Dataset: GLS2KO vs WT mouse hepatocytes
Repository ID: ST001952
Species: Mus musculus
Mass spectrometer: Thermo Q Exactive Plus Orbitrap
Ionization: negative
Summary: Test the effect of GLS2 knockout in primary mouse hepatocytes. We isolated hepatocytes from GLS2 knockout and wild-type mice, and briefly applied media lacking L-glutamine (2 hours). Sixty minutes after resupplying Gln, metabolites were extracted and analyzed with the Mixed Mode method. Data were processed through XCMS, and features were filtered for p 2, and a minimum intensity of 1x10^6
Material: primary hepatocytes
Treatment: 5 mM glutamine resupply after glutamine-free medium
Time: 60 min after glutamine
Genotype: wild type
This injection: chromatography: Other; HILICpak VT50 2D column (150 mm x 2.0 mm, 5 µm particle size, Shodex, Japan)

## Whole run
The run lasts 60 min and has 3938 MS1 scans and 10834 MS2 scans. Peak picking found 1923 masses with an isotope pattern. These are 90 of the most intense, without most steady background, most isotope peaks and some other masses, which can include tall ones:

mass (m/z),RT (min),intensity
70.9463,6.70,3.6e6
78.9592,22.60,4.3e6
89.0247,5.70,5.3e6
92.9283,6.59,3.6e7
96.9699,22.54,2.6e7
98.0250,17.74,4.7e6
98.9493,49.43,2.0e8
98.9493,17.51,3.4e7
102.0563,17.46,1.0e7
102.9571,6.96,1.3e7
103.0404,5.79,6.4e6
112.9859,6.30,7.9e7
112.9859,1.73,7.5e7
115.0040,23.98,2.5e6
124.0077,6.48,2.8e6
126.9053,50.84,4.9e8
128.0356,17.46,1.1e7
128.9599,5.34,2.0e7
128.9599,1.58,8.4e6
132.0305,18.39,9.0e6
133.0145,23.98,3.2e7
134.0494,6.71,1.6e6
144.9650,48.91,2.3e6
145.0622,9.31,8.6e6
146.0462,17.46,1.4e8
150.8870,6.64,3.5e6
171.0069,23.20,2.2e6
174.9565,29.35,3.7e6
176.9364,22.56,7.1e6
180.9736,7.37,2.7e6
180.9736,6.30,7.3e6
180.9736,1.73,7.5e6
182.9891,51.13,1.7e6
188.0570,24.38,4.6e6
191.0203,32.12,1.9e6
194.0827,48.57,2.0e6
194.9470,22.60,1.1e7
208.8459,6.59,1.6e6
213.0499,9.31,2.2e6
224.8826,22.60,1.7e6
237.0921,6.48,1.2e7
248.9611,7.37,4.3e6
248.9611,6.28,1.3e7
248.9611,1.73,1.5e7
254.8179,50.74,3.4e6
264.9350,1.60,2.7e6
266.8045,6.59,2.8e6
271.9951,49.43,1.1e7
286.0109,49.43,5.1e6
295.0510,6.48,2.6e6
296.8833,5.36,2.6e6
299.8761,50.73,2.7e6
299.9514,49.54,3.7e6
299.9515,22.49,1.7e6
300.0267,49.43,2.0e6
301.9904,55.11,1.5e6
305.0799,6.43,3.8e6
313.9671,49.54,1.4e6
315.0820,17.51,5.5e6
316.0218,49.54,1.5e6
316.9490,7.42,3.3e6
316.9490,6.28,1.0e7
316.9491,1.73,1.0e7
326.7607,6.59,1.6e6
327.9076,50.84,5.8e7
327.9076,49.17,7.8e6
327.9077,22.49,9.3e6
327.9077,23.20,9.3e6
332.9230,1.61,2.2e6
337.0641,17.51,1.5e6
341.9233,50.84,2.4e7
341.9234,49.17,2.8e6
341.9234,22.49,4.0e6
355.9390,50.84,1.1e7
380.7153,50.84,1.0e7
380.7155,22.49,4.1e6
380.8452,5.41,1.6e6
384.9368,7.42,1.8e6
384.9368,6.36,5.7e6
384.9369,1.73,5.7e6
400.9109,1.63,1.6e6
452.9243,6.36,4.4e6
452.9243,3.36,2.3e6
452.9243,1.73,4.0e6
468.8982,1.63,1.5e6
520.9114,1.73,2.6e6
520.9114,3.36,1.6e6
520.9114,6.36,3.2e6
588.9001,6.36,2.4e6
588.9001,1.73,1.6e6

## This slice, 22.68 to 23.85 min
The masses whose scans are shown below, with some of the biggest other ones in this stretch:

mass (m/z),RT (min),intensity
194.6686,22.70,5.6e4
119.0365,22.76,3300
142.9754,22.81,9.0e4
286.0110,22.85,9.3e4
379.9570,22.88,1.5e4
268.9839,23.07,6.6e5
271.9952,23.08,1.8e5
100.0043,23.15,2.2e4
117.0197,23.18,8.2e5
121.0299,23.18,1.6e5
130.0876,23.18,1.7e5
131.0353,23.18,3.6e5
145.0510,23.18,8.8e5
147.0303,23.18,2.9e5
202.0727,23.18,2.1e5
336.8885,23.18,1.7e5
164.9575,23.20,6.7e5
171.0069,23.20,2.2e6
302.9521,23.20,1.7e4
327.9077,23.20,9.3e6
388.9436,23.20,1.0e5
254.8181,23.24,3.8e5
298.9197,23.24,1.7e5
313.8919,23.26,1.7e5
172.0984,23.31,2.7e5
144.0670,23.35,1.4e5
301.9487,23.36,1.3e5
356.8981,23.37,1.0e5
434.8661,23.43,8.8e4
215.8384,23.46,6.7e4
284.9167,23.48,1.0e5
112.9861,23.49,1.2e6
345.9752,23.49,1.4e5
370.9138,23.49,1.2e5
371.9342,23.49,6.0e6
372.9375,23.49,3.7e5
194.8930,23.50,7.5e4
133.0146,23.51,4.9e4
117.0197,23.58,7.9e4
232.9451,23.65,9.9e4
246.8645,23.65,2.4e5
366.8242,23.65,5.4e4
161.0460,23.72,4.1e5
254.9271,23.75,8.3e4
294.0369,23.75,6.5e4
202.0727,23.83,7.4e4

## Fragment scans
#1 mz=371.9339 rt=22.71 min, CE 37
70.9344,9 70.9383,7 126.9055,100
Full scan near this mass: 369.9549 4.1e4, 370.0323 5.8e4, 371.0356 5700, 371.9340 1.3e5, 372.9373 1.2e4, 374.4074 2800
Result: Likely inorganic or metal-containing ion. (p = 0.65)

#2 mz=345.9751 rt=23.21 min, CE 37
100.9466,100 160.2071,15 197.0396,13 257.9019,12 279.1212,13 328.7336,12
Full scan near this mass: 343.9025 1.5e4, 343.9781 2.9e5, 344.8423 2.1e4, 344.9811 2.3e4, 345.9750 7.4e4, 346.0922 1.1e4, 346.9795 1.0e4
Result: Likely inorganic or metal-containing ion. (p = 0.65)

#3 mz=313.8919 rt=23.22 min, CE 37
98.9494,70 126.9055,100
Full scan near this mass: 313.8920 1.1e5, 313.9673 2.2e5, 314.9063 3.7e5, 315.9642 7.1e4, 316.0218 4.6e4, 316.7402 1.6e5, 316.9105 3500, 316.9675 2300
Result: Likely inorganic or metal-containing ion. (p = 0.65) The spectrum may be mixed.

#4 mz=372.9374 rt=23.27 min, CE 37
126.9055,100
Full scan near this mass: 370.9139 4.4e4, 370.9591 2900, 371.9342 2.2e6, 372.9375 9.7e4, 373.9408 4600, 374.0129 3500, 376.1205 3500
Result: Likely inorganic or metal-containing ion. (p = 0.65)

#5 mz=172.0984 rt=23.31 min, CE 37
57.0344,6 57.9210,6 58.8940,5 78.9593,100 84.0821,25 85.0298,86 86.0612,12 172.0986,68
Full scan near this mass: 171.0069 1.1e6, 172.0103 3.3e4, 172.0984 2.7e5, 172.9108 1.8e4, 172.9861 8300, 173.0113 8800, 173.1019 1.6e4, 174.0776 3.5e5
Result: Likely formula C8H15NO3 ([M-H]-, ion C8H14NO3-). (p = 0.96).
Chance of each structure for C8H15NO3 [M-H]-: CC(C)(C(=O)O)N1CCOCC1 48%; 4-morpholin-4-ylbutanoic acid, O=C(O)CCCN1CCOCC1 8%; 2-[(E)-butan-2-ylideneamino]oxy-2-methylpropanoic acid, CCC(C)=NOC(C)(C)C(=O)O 3%; other 41%
Assigned peaks: m/z 57.0344 C3H5O-; m/z 84.0821 C5H10N- (C3H4O3 lost); m/z 85.0298 C4H5O2- (C4H9NO lost); m/z 86.0612 C4H8NO- (C4H6O2 lost); m/z 172.0986 precursor

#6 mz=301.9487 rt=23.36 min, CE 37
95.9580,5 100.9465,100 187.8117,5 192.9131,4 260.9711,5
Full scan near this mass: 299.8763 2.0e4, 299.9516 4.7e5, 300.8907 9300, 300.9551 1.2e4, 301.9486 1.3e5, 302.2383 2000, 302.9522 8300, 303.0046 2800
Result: Likely inorganic or metal-containing ion. (p = 0.65)

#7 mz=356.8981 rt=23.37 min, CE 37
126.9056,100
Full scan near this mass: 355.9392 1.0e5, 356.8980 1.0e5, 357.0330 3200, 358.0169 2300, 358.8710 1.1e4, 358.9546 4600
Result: Likely inorganic or metal-containing ion. (p = 0.65)

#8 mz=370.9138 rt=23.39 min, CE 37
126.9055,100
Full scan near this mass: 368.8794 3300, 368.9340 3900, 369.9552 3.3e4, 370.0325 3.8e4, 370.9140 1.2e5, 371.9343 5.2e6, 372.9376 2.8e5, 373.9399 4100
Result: Likely inorganic or metal-containing ion. (p = 0.65)

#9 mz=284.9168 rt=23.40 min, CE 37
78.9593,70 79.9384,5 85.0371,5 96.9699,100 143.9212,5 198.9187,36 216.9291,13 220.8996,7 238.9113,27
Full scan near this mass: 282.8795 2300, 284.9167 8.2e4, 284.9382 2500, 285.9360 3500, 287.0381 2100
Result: Likely inorganic or metal-containing ion. (p = 0.80)

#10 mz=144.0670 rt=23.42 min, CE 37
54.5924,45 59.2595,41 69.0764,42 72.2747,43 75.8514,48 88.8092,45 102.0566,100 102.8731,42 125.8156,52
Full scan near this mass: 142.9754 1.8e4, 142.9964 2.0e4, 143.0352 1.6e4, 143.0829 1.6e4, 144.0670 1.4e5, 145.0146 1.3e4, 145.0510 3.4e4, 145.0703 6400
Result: Likely formula C6H11NO3 ([M-H]-, ion C6H10NO3-). Much of the strong signal is not assigned to this ion.

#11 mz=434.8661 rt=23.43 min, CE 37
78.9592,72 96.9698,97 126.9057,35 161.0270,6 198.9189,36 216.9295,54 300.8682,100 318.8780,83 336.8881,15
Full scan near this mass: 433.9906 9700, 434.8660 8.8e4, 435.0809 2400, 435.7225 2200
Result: Likely inorganic or metal-containing ion. (p = 0.80)

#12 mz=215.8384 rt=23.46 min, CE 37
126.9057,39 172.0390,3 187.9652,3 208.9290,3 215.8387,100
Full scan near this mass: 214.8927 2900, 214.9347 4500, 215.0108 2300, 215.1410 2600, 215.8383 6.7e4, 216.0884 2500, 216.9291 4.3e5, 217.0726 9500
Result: Likely inorganic or metal-containing ion. (p = 0.65)

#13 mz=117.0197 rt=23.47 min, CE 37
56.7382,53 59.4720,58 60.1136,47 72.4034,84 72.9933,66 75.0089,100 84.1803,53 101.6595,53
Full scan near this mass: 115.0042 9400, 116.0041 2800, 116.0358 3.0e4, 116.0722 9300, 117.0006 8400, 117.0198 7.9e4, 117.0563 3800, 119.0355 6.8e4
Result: The ion is C4H5O4-. Much of the strong signal is not assigned to this ion.

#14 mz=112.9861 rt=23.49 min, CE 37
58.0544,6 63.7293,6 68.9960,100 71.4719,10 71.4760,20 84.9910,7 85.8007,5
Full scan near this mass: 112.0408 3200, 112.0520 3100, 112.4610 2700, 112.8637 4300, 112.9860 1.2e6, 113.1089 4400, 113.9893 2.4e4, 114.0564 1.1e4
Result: Likely formula C2HF3O2 ([M-H]-, ion C2F3O2-). (p = 0.98). Class: Carboxylic acids and derivatives.
Chance of each structure for C2HF3O2 [M-H]-: Trifluoroacetic acid, O=C(O)C(F)(F)F 48%; 2,2-difluoro-2-hydroxyacetyl fluoride, O=C(F)C(O)(F)F 14%; fluoro 2,2-difluoroacetate, O=C(OF)C(F)F 3%; other 35%
Assigned peaks: m/z 68.9960 CF3- (CO2 lost); m/z 84.9910 CF3O- (CO lost)

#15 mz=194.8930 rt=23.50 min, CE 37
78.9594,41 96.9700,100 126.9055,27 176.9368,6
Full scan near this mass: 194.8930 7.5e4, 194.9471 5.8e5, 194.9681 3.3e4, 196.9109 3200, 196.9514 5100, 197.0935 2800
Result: Likely inorganic or metal-containing ion. (p = 0.80) The spectrum may be mixed.

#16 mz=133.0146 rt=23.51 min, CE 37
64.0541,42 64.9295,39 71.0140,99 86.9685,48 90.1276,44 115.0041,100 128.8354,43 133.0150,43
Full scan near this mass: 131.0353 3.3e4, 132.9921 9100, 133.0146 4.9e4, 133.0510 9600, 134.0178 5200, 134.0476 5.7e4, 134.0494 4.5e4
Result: The ion is C4H5O5-.

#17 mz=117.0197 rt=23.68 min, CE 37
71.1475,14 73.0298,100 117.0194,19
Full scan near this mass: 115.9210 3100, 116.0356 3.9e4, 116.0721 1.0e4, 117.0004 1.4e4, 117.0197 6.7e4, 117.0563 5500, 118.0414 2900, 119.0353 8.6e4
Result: The ion is C4H5O4-. A better scan would help confirm this. (p = 0.98).
Assigned peaks: m/z 73.0298 C3H5O2- (CO2 lost); m/z 117.0194 precursor

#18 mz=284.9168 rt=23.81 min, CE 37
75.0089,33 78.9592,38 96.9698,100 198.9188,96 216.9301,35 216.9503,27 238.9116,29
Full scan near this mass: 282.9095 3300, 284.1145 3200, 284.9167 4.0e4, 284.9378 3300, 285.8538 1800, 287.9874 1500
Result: Likely inorganic or metal-containing ion. (p = 0.80)

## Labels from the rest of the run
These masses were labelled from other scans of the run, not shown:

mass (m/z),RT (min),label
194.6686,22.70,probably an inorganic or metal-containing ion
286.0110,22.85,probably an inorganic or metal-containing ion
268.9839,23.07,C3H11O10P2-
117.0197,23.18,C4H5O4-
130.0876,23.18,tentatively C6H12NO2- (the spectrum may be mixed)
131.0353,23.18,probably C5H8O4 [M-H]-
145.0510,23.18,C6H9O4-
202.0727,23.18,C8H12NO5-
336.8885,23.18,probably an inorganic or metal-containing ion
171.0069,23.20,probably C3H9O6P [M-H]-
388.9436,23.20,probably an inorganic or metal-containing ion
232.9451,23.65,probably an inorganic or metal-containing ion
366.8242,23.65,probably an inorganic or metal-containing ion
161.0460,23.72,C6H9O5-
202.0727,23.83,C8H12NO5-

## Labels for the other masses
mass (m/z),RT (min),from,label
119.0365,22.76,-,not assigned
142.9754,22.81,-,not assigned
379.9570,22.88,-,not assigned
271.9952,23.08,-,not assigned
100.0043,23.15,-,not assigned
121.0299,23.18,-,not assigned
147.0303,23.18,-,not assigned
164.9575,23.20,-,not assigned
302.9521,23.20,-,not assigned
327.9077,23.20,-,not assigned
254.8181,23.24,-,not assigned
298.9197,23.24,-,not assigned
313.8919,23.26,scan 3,probably an inorganic or metal-containing ion
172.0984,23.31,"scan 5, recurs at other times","probably C8H15NO3 [M-H]- (perhaps background, or a peak's tail)"
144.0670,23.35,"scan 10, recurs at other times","probably C6H11NO3 [M-H]- (the spectrum may be mixed) (perhaps background, or a peak's tail)"
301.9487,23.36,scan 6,probably an inorganic or metal-containing ion
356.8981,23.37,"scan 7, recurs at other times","probably an inorganic or metal-containing ion (perhaps background, or a peak's tail)"
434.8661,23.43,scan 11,probably an inorganic or metal-containing ion
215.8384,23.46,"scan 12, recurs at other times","probably an inorganic or metal-containing ion (perhaps background, or a peak's tail)"
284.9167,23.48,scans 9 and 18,probably an inorganic or metal-containing ion
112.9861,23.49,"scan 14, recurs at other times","probably C2HF3O2 [M-H]- (perhaps background, or a peak's tail)"
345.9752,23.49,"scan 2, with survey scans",probably an isotope peak of 343.9781
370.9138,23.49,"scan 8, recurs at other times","probably an inorganic or metal-containing ion (perhaps background, or a peak's tail)"
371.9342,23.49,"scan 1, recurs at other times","probably an inorganic or metal-containing ion (perhaps background, or a peak's tail)"
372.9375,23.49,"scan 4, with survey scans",probably an isotope peak of 371.9342
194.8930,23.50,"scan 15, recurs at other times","probably an inorganic or metal-containing ion (perhaps background, or a peak's tail)"
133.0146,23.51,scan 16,probably C4H5O5-
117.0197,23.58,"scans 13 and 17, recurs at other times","probably C4H5O4- (the spectrum may be mixed) (perhaps background, or a peak's tail)"
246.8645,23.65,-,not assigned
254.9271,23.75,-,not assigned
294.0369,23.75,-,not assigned